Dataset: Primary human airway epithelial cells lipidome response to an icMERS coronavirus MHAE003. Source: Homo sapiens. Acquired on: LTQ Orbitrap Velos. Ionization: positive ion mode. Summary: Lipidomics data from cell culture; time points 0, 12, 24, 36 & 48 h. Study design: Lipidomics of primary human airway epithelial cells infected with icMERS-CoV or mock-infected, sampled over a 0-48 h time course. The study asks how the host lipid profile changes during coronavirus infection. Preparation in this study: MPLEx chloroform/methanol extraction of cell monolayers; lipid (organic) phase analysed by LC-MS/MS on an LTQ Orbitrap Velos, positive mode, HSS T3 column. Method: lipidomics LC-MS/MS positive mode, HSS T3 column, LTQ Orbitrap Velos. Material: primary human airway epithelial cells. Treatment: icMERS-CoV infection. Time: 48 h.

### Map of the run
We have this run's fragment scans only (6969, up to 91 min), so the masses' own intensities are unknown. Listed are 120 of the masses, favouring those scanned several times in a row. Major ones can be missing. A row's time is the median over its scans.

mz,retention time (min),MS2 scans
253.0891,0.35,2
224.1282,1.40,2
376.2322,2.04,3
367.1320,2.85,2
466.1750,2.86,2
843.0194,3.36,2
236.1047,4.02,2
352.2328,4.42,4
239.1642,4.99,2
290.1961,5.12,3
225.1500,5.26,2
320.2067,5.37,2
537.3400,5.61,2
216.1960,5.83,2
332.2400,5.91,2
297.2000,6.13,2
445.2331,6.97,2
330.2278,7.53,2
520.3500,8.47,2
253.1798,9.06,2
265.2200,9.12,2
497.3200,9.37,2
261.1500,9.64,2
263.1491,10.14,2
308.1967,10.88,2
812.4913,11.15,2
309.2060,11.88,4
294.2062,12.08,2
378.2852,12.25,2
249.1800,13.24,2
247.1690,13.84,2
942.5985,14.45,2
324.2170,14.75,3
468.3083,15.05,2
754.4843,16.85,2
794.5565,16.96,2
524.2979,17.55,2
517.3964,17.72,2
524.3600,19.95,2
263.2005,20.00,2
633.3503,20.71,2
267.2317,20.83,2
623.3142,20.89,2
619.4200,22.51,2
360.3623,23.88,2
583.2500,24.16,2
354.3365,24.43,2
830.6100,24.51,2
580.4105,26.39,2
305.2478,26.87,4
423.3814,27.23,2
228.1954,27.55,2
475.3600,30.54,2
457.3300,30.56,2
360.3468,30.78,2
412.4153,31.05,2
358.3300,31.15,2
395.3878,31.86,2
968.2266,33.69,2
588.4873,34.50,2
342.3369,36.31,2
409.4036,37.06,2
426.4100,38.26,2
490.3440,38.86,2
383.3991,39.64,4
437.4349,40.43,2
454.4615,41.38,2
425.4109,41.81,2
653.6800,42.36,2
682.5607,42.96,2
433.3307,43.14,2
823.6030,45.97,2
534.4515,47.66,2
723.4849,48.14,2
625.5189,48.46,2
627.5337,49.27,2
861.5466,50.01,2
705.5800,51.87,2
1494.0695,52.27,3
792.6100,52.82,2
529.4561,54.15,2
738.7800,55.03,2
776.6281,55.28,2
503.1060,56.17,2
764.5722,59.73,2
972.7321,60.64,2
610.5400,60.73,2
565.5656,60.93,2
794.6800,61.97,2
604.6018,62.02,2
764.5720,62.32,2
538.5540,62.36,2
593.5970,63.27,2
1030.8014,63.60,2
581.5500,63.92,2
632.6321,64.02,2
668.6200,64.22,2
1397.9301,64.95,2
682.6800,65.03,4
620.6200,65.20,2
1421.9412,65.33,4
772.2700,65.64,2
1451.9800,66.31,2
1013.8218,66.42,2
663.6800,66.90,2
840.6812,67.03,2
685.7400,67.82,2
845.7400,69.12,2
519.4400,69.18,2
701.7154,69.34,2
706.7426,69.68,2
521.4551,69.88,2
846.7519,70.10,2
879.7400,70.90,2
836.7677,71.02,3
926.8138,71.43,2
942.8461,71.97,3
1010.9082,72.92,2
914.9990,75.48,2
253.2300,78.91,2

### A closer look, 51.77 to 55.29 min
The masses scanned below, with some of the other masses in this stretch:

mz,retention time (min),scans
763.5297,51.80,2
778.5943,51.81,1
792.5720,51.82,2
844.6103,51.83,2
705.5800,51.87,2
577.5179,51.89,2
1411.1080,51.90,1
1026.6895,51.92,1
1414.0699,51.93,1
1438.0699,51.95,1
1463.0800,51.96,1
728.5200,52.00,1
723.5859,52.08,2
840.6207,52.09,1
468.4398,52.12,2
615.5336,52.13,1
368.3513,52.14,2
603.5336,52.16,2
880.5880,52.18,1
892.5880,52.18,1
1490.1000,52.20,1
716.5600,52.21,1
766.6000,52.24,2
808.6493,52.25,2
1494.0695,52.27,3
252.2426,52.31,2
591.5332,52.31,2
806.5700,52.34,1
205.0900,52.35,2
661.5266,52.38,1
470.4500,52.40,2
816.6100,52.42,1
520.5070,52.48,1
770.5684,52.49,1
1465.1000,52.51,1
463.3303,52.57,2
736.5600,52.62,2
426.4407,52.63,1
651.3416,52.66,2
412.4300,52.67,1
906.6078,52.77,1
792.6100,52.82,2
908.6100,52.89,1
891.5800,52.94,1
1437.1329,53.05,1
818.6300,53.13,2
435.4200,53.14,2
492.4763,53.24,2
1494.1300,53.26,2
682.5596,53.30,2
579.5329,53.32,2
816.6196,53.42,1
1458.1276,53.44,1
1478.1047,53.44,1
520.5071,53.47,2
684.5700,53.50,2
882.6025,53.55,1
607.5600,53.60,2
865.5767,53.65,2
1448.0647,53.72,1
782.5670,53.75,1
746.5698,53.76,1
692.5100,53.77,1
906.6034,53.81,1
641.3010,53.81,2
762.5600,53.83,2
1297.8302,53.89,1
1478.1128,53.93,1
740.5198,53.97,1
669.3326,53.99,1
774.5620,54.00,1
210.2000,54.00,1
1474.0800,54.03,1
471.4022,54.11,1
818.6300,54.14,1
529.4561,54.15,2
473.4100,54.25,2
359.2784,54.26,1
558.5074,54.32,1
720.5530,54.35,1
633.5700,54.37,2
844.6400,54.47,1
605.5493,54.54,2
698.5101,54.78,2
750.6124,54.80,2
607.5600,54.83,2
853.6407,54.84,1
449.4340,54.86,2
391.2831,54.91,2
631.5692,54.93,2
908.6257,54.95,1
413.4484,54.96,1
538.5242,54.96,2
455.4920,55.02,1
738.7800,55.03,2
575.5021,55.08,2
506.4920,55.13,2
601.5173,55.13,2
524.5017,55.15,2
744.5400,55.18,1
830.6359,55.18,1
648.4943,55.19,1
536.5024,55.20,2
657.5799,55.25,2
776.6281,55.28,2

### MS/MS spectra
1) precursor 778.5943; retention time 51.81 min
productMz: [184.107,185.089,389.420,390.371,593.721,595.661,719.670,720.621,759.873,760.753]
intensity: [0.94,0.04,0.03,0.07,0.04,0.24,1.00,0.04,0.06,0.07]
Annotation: Tentative composition C42H85NO9P+. A better scan would help confirm this. Some main peaks are unassigned, so the spectrum may be mixed.

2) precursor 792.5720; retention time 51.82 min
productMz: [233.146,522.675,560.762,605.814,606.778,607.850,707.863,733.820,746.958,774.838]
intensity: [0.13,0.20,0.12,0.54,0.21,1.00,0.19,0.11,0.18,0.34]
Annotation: Tentative composition C42H83NO10P+. Some main peaks are unassigned, so the spectrum may be mixed.

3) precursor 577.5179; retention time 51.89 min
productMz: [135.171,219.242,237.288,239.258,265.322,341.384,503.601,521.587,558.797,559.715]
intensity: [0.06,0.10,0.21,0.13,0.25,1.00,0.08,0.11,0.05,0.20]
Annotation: Composition C37H69O4+; not identified further. A better scan would help confirm this. Some main peaks are unassigned, so the spectrum may be mixed.

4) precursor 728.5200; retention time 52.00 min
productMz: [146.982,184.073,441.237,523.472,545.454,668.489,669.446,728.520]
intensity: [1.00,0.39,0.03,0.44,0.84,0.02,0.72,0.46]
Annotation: C38H76NNaO8P+; most likely C38H76NO8P as [M+Na]+. No structure assigned. Likely class: Glycerophospholipids.
Peak assignments: m/z 146.982 C2H5NaO4P+; m/z 523.472 C33H63O4+; m/z 669.446 C35H67NaO8P+; m/z 728.520 C38H76NNaO8P+ (precursor)

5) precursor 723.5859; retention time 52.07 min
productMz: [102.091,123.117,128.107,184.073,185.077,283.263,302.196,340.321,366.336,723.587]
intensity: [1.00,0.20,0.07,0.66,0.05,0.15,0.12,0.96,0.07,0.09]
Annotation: By mass alone: 123.117 C9H15+, 102.091 C5H12NO+.

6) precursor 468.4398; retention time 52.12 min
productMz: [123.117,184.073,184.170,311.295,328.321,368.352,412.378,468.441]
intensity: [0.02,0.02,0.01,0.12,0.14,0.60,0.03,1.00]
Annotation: [M+H]+ of C29H57NO3; probably CCCCCCCCCCCCCCCCCC(=O)OCCN1C(C)(C)CC(O)CC1(C)C or a near isomer. Likely class: Fatty Acyls.
Peak assignments: m/z 311.295 C20H39O2+; m/z 328.321 C20H42NO2+; m/z 368.352 C23H46NO2+; m/z 412.378 C25H50NO3+; m/z 468.441 C29H58NO3+ (precursor)

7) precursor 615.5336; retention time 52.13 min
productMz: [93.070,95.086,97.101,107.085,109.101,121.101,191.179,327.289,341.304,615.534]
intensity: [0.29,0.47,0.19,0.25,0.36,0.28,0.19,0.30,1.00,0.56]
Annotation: Tentative composition C40H71O4+.
Peak assignments: m/z 93.070 C7H9+; m/z 95.086 C7H11+; m/z 97.101 C7H13+; m/z 107.085 C8H11+; m/z 109.101 C8H13+; m/z 121.101 C9H13+; m/z 191.179 C14H23+; m/z 327.289 C20H39O3+; m/z 341.304 C21H41O3+; m/z 615.534 C40H71O4+ (precursor)

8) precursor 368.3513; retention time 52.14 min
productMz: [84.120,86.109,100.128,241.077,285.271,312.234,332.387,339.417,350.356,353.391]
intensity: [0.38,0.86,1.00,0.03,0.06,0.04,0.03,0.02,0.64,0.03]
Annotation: Composition C23H46NO2+; not identified further. A better scan would help confirm this. Some main peaks are unassigned, so the spectrum may be mixed.

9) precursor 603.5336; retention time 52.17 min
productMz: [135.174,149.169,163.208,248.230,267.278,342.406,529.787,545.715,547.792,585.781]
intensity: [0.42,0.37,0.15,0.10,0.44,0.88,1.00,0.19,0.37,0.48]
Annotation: Tentative composition C39H71O4+.

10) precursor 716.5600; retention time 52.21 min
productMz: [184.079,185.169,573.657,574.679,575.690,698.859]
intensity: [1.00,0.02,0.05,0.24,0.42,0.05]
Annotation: Tentative composition C40H79NO7P+. Some main peaks are unassigned, so the spectrum may be mixed.

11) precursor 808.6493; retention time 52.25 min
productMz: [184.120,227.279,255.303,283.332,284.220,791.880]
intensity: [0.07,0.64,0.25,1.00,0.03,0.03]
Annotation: Composition C44H90NO11+; not identified further. A better scan would help confirm this. Some main peaks are unassigned, so the spectrum may be mixed.

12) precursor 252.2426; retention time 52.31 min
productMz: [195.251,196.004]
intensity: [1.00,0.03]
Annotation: Composition C15H30N3+; not identified further. A better scan would help confirm this. Some main peaks are unassigned, so the spectrum may be mixed.

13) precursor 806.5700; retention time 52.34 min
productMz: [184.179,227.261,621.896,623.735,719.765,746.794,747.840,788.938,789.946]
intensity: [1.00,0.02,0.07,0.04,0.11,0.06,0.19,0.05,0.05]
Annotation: Composition C46H81NO8P+; not identified further. A better scan would help confirm this. Some main peaks are unassigned, so the spectrum may be mixed.

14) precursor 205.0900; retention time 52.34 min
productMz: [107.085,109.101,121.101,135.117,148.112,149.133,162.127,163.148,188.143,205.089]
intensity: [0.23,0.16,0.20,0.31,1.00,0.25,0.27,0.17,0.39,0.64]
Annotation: By mass alone: 109.101 C8H13+.

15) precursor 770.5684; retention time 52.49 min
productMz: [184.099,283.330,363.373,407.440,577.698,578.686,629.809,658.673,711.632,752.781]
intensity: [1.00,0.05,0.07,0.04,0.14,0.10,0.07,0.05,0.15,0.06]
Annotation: Tentative composition C43H81NO8P+. A better scan would help confirm this. Some main peaks are unassigned, so the spectrum may be mixed.

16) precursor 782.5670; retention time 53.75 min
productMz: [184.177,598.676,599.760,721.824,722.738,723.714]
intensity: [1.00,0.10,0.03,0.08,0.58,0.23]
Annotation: Tentative composition C44H81NO8P+. Some main peaks are unassigned, so the spectrum may be mixed.

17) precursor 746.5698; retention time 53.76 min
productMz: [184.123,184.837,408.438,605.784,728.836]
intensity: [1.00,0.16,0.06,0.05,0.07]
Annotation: Tentative composition C41H81NO8P+. A better scan would help confirm this. Some main peaks are unassigned, so the spectrum may be mixed.

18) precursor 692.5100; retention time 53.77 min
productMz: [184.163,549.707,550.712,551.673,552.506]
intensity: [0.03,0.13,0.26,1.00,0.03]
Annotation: Reads as inorganic or metal-containing ion.

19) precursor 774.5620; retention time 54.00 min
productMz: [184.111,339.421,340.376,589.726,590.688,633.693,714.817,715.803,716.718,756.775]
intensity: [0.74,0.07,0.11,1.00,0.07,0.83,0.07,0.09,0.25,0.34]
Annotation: Tentative composition C42H81NO9P+. Some main peaks are unassigned, so the spectrum may be mixed.

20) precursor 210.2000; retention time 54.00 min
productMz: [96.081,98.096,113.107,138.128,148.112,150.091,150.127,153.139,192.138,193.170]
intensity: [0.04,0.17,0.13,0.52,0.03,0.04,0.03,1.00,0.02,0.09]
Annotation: Unassigned.

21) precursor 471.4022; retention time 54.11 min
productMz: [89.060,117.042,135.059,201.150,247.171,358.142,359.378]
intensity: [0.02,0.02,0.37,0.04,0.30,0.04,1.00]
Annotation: Tentative composition C28H55O5+. A better scan would help confirm this. Some main peaks are unassigned, so the spectrum may be mixed.

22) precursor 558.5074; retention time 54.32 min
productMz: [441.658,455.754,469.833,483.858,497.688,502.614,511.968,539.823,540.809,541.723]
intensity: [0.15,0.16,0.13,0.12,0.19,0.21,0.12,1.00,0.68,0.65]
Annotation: Reads as inorganic or metal-containing ion.

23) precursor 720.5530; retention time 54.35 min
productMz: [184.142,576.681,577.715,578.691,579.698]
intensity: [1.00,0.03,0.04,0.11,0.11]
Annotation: Tentative composition C39H79NO8P+. A better scan would help confirm this. Some main peaks are unassigned, so the spectrum may be mixed.

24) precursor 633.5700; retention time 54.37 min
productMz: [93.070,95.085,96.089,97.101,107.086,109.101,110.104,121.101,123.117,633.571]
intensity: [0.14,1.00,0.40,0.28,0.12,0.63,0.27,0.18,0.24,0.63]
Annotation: By mass alone: 123.117 C9H15+, 121.101 C9H13+, 109.101 C8H13+, 107.086 C8H11+, 97.101 C7H13+, 95.085 C7H11+, 93.070 C7H9+.

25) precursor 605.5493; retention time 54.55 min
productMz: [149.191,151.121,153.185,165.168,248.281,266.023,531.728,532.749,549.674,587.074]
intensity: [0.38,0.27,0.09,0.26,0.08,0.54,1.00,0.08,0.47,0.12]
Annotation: Tentative composition C39H73O4+. A better scan would help confirm this.

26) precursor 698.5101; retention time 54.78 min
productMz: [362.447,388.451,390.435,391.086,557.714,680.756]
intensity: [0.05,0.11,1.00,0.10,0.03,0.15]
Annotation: Tentative composition C39H73NO7P+.

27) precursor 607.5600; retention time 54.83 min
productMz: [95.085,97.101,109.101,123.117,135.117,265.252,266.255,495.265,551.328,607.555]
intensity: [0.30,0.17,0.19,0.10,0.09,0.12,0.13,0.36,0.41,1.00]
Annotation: By mass alone: 135.117 C10H15+, 123.117 C9H15+, 109.101 C8H13+, 97.101 C7H13+, 95.085 C7H11+.

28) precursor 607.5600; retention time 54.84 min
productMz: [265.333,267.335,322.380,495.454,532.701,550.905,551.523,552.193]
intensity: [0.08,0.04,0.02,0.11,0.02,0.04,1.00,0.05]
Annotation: Tentative composition C39H73O4+. What was isolated is the M+2 isotope of that ion.

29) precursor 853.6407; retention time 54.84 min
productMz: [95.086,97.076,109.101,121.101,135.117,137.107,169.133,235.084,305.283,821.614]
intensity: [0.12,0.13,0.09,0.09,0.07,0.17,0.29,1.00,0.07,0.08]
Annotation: By mass alone: 137.107 C8H13N2+, 135.117 C10H15+, 121.101 C9H13+, 109.101 C8H13+, 97.076 C5H9N2+, 95.086 C7H11+.

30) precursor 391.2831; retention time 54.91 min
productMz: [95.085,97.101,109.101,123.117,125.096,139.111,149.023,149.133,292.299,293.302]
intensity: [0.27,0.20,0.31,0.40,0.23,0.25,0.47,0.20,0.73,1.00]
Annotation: Tentative composition C24H39O4+. This spectrum alone may not be enough to confirm it.
Peak assignments: m/z 95.085 C7H11+; m/z 97.101 C7H13+; m/z 109.101 C8H13+; m/z 123.117 C9H15+; m/z 125.096 C8H13O+; m/z 139.111 C9H15O+; m/z 149.023 C8H5O3+; m/z 149.133 C11H17+

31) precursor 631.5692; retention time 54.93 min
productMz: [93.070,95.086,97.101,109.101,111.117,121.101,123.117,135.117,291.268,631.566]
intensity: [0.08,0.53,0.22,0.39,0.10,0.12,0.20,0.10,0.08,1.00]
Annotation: Tentative composition C41H75O4+.
Peak assignments: m/z 93.070 C7H9+; m/z 95.086 C7H11+; m/z 97.101 C7H13+; m/z 109.101 C8H13+; m/z 111.117 C8H15+; m/z 121.101 C9H13+; m/z 123.117 C9H15+; m/z 135.117 C10H15+; m/z 291.268 C20H35O+; m/z 631.566 C41H75O4+ (precursor)

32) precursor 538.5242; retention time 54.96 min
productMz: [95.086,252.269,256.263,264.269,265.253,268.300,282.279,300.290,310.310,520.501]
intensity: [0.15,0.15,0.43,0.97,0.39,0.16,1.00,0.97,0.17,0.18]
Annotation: By mass alone: 95.086 C7H11+.

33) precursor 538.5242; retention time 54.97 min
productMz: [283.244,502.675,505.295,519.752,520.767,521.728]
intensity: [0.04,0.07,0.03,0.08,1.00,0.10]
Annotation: Reads as inorganic or metal-containing ion.

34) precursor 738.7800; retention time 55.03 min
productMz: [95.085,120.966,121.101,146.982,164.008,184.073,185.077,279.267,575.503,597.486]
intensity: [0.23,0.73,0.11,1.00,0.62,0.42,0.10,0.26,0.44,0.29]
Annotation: By mass alone: 121.101 C9H13+, 95.085 C7H11+.

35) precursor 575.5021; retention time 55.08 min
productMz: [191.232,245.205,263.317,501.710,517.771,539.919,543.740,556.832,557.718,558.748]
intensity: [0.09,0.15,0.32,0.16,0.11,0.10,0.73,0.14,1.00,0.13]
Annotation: Reads as inorganic or metal-containing ion.

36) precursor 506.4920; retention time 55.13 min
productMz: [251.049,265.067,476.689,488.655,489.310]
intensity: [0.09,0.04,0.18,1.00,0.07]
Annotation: Composition C33H64NO2+; not identified further. A better scan would help confirm this. Some main peaks are unassigned, so the spectrum may be mixed.

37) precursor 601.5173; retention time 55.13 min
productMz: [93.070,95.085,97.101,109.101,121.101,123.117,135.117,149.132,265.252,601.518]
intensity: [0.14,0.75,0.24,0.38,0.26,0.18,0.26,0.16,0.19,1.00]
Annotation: C39H69O4+; most likely C39H70O5 as [M+H-H2O]+. No structure assigned.
Peak assignments: m/z 93.070 C7H9+; m/z 95.085 C7H11+; m/z 97.101 C7H13+; m/z 109.101 C8H13+; m/z 121.101 C9H13+; m/z 123.117 C9H15+; m/z 135.117 C10H15+; m/z 149.132 C11H17+; m/z 265.252 C18H33O+; m/z 601.518 C39H69O4+ (precursor)

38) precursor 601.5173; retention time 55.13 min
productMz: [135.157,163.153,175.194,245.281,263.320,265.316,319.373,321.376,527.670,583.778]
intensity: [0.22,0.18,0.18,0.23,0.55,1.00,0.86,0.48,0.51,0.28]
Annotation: Composition C39H69O4+; not identified further. A better scan would help confirm this. Some main peaks are unassigned, so the spectrum may be mixed.

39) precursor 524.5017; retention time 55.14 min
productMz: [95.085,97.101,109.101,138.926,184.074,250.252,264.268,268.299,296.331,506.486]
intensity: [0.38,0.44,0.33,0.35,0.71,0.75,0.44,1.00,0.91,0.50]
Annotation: By mass alone: 109.101 C8H13+, 97.101 C7H13+, 95.085 C7H11+. Ranked ion formulas (unconfirmed): C33H66NO3+, score 0.30.

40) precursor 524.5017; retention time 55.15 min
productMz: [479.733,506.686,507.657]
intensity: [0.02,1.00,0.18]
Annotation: Tentative composition C33H66NO3+. A better scan would help confirm this. Some main peaks are unassigned, so the spectrum may be mixed.

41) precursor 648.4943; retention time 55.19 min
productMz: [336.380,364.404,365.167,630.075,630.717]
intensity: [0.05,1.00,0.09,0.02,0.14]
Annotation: Composition C35H71NO7P+; not identified further. A better scan would help confirm this.

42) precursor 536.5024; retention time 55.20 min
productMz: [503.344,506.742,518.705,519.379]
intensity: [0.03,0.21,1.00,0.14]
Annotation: Composition C34H66NO3+; not identified further. A better scan would help confirm this. Some main peaks are unassigned, so the spectrum may be mixed.

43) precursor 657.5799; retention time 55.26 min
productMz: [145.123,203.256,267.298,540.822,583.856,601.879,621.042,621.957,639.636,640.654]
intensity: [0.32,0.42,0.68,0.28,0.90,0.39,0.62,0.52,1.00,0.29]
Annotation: Composition C43H77O4+; not identified further. A better scan would help confirm this.

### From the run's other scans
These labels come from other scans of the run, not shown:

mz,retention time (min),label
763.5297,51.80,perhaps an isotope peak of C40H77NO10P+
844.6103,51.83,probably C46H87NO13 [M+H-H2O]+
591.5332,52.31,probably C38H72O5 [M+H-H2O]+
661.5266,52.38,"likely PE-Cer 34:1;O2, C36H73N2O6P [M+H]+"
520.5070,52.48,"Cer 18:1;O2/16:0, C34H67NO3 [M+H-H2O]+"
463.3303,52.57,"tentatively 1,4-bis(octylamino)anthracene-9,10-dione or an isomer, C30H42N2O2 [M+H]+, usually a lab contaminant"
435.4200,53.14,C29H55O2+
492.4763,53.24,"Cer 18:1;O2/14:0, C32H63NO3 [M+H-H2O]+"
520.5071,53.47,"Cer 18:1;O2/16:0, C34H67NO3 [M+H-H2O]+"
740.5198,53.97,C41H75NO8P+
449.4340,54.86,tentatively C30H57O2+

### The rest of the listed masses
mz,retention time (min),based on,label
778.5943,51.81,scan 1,tentatively C42H85NO9P+ (the spectrum may be mixed)
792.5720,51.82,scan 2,tentatively C42H83NO10P+ (the spectrum may be mixed)
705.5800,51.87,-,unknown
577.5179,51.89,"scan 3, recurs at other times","probably C37H69O4+ (the spectrum may be mixed) (perhaps background, or a peak's tail)"
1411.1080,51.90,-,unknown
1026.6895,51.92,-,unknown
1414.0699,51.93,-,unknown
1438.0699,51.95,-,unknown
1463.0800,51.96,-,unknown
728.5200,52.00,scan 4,probably C38H76NO8P [M+Na]+
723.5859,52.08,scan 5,unknown
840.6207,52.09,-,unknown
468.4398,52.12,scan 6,"likely CCCCCCCCCCCCCCCCCC(=O)OCCN1C(C)(C)CC(O)CC1(C)C or an isomer, C29H57NO3 [M+H]+, usually a lab contaminant"
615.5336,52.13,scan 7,tentatively C40H71O4+
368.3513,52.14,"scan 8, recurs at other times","probably C23H46NO2+ (the spectrum may be mixed) (perhaps background, or a peak's tail)"
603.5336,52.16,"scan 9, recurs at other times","tentatively C39H71O4+ (perhaps background, or a peak's tail)"
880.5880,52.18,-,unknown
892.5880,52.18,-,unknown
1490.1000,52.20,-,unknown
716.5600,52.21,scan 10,tentatively C40H79NO7P+ (the spectrum may be mixed)
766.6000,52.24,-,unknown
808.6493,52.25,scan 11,probably C44H90NO11+ (the spectrum may be mixed)
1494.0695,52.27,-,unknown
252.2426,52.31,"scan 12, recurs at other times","probably C15H30N3+ (the spectrum may be mixed) (perhaps background, or a peak's tail)"
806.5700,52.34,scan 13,probably C46H81NO8P+ (the spectrum may be mixed)
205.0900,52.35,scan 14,unknown
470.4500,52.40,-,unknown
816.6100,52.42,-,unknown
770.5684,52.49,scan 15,tentatively C43H81NO8P+ (the spectrum may be mixed)
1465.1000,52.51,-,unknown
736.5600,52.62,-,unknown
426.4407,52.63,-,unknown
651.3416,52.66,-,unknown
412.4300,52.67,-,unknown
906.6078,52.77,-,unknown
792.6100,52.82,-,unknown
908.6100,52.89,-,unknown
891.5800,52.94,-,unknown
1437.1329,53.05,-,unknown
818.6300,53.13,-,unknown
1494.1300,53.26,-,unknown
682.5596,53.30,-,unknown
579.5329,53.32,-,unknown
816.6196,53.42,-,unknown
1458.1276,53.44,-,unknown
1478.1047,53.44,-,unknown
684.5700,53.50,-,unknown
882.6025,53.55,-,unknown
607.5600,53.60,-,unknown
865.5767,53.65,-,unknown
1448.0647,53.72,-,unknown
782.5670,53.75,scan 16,tentatively C44H81NO8P+ (the spectrum may be mixed)
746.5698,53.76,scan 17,tentatively C41H81NO8P+ (the spectrum may be mixed)
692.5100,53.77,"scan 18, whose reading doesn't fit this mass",unknown
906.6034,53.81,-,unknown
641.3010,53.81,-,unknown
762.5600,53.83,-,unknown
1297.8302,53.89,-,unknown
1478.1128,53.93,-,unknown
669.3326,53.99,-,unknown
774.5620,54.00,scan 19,tentatively C42H81NO9P+ (the spectrum may be mixed)
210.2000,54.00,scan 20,unknown
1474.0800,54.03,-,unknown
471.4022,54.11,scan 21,tentatively C28H55O5+ (the spectrum may be mixed)
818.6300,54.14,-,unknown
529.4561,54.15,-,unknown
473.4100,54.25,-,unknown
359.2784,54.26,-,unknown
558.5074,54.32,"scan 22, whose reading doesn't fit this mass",unknown
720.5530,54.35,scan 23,tentatively C39H79NO8P+ (the spectrum may be mixed)
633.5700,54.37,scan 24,unknown
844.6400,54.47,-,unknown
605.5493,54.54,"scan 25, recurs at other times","tentatively C39H73O4+ (perhaps background, or a peak's tail)"
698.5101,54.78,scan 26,tentatively C39H73NO7P+
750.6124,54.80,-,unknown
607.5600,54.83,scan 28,perhaps an isotope peak of C39H73O4+
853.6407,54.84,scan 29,unknown
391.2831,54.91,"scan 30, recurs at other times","tentatively C24H39O4+ (perhaps background, or a peak's tail)"
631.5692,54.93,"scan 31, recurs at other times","tentatively C41H75O4+ (perhaps background, or a peak's tail)"
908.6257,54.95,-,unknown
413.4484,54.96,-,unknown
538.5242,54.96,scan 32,unknown
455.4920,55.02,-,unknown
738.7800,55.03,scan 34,unknown
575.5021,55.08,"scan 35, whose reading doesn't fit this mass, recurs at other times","unknown (perhaps background, or a peak's tail)"
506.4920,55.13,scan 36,probably C33H64NO2+ (the spectrum may be mixed)
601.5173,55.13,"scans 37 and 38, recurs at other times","probably C39H70O5 [M+H-H2O]+ (perhaps background, or a peak's tail)"
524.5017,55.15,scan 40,tentatively C33H66NO3+ (the spectrum may be mixed)
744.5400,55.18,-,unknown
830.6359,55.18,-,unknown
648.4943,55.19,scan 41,probably C35H71NO7P+
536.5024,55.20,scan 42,probably C34H66NO3+ (the spectrum may be mixed)
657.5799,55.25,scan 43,probably C43H77O4+
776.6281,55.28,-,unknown